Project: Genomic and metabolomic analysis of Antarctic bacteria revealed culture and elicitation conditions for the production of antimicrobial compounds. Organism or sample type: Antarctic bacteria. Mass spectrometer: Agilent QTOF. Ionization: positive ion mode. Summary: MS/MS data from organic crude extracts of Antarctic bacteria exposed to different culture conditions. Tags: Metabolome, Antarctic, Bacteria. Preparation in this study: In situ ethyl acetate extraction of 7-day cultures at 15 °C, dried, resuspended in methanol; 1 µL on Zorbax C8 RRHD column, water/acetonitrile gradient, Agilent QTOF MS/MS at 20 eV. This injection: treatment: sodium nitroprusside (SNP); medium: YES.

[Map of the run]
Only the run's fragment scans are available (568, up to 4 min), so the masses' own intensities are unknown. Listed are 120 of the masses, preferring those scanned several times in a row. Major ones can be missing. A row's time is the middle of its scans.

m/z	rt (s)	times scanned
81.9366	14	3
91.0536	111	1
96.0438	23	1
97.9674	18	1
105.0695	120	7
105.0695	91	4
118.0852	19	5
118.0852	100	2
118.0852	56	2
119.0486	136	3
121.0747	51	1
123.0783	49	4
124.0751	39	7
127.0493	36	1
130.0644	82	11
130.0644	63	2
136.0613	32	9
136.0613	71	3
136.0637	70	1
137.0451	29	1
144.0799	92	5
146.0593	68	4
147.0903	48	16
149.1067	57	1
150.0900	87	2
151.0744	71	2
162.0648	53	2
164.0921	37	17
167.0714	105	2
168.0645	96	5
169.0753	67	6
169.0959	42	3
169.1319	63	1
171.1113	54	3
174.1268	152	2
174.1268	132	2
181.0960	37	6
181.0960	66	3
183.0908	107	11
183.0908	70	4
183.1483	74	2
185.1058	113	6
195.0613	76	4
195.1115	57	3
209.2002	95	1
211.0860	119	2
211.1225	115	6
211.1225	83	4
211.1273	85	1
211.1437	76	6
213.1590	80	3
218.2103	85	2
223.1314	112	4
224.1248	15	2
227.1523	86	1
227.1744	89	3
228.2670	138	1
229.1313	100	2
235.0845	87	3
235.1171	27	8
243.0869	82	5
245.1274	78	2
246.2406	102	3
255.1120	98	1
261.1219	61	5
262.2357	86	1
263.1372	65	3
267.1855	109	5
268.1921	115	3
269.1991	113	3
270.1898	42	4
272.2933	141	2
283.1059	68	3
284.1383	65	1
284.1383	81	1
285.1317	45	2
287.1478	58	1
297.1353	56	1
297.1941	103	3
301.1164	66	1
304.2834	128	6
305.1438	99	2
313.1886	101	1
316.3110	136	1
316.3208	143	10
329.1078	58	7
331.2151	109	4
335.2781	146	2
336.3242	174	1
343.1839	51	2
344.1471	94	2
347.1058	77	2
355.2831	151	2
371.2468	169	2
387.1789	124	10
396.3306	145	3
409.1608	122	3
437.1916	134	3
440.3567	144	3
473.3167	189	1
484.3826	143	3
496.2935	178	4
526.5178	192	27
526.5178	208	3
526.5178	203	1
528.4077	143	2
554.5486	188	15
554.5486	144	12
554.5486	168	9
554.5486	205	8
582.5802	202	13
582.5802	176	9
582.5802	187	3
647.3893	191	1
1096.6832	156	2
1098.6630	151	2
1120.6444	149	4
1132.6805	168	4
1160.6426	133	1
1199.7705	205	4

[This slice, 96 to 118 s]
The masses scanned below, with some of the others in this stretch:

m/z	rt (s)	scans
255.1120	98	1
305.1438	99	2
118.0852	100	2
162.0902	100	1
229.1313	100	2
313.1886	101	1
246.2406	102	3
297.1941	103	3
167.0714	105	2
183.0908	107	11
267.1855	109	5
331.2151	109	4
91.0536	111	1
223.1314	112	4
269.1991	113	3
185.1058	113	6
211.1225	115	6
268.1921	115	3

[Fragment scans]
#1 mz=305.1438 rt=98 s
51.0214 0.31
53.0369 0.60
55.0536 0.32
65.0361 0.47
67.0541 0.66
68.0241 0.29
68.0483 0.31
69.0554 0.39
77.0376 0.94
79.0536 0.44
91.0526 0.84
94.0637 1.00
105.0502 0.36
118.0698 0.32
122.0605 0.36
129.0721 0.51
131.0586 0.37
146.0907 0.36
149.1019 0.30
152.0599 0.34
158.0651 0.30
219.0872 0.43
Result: Low-mass fragments fit 146.0907 C5H12N3O2+, 67.0541 C5H7+, 55.0536 C4H7+. Formula: undetermined. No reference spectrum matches.

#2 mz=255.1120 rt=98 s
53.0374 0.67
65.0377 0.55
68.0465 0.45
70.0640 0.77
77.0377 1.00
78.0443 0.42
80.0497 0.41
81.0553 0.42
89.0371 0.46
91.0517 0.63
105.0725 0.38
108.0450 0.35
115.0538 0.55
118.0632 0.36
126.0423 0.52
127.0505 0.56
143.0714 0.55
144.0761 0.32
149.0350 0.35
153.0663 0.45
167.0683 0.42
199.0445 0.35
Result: Tentative composition C15H15N2O2+.
Peak assignments:
53.0374 C4H5+
65.0377 C5H5+
70.0640 C4H8N+
77.0377 C6H5+
80.0497 C5H6N+
89.0371 C7H5+
108.0450 C6H6NO+
115.0538 C9H7+
118.0632 C8H8N+
127.0505 C5H7N2O2+
149.0350 C7H5N2O2+
153.0663 C7H9N2O2+

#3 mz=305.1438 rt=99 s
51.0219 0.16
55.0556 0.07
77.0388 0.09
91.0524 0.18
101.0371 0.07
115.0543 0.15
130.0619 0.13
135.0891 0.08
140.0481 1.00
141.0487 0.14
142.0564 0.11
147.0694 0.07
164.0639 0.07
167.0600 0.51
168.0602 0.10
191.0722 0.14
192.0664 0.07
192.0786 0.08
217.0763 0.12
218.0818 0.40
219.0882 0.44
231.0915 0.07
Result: Low-mass fragments fit 115.0543 C9H7+, 77.0388 C6H5+, 55.0556 C4H7+. Formula: undetermined. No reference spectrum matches.

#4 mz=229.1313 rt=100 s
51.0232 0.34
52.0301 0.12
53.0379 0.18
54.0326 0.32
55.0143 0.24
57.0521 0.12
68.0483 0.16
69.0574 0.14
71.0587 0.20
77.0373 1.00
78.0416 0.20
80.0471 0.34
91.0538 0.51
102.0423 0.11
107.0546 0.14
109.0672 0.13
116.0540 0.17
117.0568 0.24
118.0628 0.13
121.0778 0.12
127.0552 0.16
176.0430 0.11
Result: Likely formula C14H16N2O ([M+H]+, ion C14H17N2O+). This scan alone may not settle the call.
Chance of each structure for C14H16N2O [M+H]+:
1-(3-cyclopropylimidazol-4-yl)-2-phenylethanol, OC(Cc1ccccc1)c1cncn1C1CC1 0.10
something else 0.90
Peak assignments:
51.0232 C4H3+
53.0379 C4H5+
54.0326 C3H4N+
68.0483 C4H6N+
71.0587 C3H7N2+
77.0373 C6H5+
91.0538 C7H7+
127.0552 C10H7+

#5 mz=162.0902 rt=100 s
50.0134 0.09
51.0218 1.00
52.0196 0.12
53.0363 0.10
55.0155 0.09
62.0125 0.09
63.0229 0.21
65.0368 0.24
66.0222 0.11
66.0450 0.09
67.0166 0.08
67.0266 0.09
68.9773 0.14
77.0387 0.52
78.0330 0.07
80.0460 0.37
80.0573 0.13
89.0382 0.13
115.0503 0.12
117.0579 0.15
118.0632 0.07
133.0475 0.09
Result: Likely formula C10H11NO ([M+H]+, ion C10H12NO+).
Peak assignments:
51.0218 C4H3+
52.0196 C3H2N+
63.0229 C5H3+
65.0368 C5H5+
67.0166 C4H3O+
77.0387 C6H5+
78.0330 C5H4N+
89.0382 C7H5+

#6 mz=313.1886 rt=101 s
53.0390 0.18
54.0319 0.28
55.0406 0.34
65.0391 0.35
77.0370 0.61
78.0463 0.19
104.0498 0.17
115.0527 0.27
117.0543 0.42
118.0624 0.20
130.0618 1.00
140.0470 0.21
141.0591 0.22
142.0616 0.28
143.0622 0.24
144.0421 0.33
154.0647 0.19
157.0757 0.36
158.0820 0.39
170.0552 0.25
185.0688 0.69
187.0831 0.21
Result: Tentative composition C19H25N2O2+.
Peak assignments:
53.0390 C4H5+
65.0391 C5H5+
77.0370 C6H5+
104.0498 C7H6N+
115.0527 C9H7+
154.0647 C11H8N+
157.0757 C10H9N2+
185.0688 C11H9N2O+

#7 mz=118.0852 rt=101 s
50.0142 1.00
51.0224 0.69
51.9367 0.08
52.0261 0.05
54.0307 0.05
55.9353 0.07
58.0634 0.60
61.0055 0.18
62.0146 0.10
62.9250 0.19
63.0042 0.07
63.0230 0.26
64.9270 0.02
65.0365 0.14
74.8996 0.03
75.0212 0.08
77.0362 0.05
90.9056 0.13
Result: Tentative composition C5H12NO2+.
Peak assignments:
51.0224 C4H3+
58.0634 C3H8N+

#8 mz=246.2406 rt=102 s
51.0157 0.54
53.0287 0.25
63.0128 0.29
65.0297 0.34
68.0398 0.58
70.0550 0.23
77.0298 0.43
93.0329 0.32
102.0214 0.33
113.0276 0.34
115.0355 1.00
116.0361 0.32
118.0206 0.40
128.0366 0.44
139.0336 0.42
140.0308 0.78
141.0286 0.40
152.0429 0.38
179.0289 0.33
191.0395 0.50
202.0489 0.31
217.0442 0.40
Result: Tentative composition C14H32NO2+. This scan alone may not settle the call. Some main peaks are unassigned, so the spectrum may be mixed.

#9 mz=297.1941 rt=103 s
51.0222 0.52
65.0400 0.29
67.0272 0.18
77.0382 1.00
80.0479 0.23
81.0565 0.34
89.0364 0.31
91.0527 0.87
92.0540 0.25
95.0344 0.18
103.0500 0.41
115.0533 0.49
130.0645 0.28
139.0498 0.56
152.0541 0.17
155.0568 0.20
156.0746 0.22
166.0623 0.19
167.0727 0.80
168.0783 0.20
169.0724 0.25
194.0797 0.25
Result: Likely formula C19H24N2O ([M+H]+, ion C19H25N2O+). This scan alone may not settle the call.
Peak assignments:
51.0222 C4H3+
65.0400 C5H5+
77.0382 C6H5+
80.0479 C5H6N+
91.0527 C7H7+
115.0533 C9H7+
130.0645 C9H8N+

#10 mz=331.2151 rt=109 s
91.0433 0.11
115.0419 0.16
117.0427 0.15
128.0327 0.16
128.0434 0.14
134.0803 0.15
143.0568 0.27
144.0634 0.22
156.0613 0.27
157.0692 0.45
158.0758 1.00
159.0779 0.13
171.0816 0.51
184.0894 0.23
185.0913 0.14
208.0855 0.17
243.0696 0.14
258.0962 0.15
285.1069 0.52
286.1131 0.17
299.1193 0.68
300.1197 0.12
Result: Tentative composition C23H27N2+. This scan alone may not settle the call. Some main peaks are unassigned, so the spectrum may be mixed.

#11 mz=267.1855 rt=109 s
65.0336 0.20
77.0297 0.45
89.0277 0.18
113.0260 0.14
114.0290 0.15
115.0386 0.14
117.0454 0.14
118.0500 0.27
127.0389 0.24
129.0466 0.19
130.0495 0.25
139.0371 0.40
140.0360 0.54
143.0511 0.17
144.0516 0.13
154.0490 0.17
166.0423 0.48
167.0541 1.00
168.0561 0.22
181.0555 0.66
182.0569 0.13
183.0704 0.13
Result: Tentative composition C18H23N2+. This scan alone may not settle the call. Some main peaks are unassigned, so the spectrum may be mixed.

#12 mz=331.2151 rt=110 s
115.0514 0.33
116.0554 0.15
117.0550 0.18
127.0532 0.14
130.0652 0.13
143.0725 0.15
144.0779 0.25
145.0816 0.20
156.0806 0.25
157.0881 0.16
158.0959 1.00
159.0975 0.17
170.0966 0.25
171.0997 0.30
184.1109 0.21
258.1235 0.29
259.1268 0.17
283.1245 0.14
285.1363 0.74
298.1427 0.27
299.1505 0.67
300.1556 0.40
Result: Tentative composition C23H27N2+. This scan alone may not settle the call. Some main peaks are unassigned, so the spectrum may be mixed.

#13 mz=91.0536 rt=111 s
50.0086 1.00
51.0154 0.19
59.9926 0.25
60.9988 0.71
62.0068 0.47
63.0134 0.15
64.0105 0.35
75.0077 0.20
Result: Tentative composition C7H7+. This scan alone may not settle the call. Some main peaks are unassigned, so the spectrum may be mixed.

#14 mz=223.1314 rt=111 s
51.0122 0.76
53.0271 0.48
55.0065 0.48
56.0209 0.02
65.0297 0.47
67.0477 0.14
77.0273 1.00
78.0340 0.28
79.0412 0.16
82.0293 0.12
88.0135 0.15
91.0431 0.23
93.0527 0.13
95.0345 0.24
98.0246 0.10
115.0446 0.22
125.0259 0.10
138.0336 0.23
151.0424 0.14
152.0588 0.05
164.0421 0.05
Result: Low-mass fragments fit 93.0527 C3H9O3+. Formula: undetermined. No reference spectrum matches.

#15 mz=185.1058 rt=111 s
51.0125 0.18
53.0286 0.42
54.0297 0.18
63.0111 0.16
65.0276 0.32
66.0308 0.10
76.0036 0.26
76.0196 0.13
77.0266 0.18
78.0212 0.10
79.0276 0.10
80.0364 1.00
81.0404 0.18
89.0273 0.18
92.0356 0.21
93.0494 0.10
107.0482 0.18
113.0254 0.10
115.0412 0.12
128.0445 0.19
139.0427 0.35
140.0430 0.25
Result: Likely formula C12H12N2 ([M+H]+, ion C12H13N2+). This scan alone may not settle the call.
Chance of each structure for C12H12N2 [M+H]+:
N-Phenyl-1,4-benzenediamine, Nc1ccc(Nc2ccccc2)cc1 0.14
2-N-phenylbenzene-1,2-diamine, Nc1ccccc1Nc1ccccc1 0.05
something else 0.81
Peak assignments:
79.0276 C4H3N2+

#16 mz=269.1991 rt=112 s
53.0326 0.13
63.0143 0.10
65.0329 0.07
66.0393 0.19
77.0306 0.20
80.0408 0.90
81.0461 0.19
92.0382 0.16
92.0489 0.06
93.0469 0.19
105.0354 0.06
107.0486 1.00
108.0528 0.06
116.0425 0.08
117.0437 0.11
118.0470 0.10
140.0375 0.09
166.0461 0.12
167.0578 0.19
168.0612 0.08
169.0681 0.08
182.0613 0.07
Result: Ion formula C18H25N2+; adduct and structure open. This scan alone may not settle the call. Some main peaks are unassigned, so the spectrum may be mixed.

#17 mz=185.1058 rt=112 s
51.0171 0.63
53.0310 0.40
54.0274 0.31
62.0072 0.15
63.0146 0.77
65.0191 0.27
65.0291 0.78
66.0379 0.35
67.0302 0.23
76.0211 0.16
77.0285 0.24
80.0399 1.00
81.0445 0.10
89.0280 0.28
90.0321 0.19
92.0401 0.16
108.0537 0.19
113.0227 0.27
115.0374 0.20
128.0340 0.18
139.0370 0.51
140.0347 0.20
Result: Ion formula C12H13N2+; adduct and structure open. This scan alone may not settle the call. Some main peaks are unassigned, so the spectrum may be mixed.

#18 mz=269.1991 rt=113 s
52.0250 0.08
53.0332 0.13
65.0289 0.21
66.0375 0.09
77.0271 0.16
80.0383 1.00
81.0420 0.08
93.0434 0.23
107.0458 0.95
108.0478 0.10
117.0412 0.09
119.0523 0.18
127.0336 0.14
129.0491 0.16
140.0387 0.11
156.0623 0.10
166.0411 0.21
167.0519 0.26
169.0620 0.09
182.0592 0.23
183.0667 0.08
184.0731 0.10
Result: Ion formula C18H25N2+; adduct and structure open. This scan alone may not settle the call. Some main peaks are unassigned, so the spectrum may be mixed.

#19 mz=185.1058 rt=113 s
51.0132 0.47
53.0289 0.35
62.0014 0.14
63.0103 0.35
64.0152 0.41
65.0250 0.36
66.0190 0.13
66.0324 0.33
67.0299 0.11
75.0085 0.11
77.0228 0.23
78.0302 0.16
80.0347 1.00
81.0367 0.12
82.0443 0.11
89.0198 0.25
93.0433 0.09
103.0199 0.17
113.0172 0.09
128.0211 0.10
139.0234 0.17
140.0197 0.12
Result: Tentative composition C12H13N2+. This scan alone may not settle the call. Some main peaks are unassigned, so the spectrum may be mixed.

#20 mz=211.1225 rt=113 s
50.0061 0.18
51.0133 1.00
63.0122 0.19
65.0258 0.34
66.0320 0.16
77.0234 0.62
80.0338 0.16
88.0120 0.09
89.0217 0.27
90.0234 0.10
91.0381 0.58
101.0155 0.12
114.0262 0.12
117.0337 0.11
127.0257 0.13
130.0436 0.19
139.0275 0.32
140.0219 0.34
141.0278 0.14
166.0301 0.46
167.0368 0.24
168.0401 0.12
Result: Tentative composition C14H15N2+. This scan alone may not settle the call. Some main peaks are unassigned, so the spectrum may be mixed.

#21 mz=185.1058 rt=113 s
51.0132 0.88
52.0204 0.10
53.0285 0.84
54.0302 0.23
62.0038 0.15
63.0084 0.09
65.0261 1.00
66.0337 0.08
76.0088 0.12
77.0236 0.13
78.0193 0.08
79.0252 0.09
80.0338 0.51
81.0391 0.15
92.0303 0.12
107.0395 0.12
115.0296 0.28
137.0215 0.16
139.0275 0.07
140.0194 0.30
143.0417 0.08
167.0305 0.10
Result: Ion formula C12H13N2+; adduct and structure open. This scan alone may not settle the call. Some main peaks are unassigned, so the spectrum may be mixed.

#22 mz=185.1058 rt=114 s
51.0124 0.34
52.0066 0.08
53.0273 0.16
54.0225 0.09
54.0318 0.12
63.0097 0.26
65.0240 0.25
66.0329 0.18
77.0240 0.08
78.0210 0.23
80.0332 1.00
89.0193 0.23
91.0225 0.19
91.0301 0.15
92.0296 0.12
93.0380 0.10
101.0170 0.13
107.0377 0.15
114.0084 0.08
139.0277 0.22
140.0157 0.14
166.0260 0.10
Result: Ion formula C12H13N2+; adduct and structure open. This scan alone may not settle the call. Some main peaks are unassigned, so the spectrum may be mixed.

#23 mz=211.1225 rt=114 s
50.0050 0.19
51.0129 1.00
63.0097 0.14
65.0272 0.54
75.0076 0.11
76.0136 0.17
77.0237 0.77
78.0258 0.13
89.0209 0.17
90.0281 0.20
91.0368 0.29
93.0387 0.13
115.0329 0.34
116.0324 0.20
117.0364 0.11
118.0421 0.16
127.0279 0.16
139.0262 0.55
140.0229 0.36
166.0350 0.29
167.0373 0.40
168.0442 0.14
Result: Ion formula C14H15N2+; adduct and structure open. This scan alone may not settle the call. Some main peaks are unassigned, so the spectrum may be mixed.

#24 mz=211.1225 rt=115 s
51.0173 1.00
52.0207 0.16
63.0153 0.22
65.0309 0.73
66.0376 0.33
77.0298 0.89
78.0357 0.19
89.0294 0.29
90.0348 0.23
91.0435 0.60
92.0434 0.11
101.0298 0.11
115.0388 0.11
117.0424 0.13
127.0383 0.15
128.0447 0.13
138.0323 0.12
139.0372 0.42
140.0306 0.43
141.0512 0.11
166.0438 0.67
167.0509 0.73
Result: Tentative composition C14H15N2+. This scan alone may not settle the call. Some main peaks are unassigned, so the spectrum may be mixed.

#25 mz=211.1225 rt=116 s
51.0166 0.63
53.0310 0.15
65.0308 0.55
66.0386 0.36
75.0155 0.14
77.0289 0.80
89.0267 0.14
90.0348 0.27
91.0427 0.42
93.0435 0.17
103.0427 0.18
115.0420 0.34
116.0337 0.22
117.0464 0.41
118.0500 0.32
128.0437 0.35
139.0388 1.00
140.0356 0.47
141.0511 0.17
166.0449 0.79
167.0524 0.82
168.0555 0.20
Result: Tentative composition C14H15N2+. This scan alone may not settle the call. Some main peaks are unassigned, so the spectrum may be mixed.

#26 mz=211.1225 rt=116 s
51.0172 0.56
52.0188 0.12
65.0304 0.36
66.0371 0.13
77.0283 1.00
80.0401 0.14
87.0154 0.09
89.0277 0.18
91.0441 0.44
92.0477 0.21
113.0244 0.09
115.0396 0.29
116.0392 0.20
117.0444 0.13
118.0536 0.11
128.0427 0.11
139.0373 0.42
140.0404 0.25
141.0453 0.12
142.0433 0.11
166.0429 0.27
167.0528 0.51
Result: Tentative composition C14H15N2+. This scan alone may not settle the call. Some main peaks are unassigned, so the spectrum may be mixed.

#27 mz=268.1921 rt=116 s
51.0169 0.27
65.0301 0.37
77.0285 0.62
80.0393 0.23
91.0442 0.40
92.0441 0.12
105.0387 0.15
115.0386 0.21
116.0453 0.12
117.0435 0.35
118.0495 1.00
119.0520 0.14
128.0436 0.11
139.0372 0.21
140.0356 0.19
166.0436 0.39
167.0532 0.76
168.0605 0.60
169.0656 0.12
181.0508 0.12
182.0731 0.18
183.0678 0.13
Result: Low-mass fragments fit 118.0495 C4H8NO3+. Formula: undetermined. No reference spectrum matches.

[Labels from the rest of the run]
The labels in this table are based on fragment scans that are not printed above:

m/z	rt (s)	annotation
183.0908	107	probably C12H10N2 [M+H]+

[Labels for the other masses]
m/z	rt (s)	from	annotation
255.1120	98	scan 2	tentatively C15H15N2O2+
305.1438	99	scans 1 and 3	not assigned
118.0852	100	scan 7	tentatively C5H12NO2+
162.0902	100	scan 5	probably C10H11NO [M+H]+
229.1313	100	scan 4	probably C14H16N2O [M+H]+
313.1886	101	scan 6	tentatively C19H25N2O2+
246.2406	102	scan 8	tentatively C14H32NO2+ (the spectrum may be mixed)
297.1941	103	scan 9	probably C19H24N2O [M+H]+
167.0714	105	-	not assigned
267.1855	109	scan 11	tentatively C18H23N2+ (the spectrum may be mixed)
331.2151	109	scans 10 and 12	tentatively C23H27N2+ (the spectrum may be mixed)
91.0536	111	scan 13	tentatively C7H7+ (the spectrum may be mixed)
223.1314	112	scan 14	not assigned
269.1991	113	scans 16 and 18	probably C18H25N2+ (the spectrum may be mixed)
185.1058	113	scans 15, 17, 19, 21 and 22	probably C12H12N2 [M+H]+
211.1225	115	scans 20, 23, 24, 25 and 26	tentatively C14H15N2+ (the spectrum may be mixed)
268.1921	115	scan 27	not assigned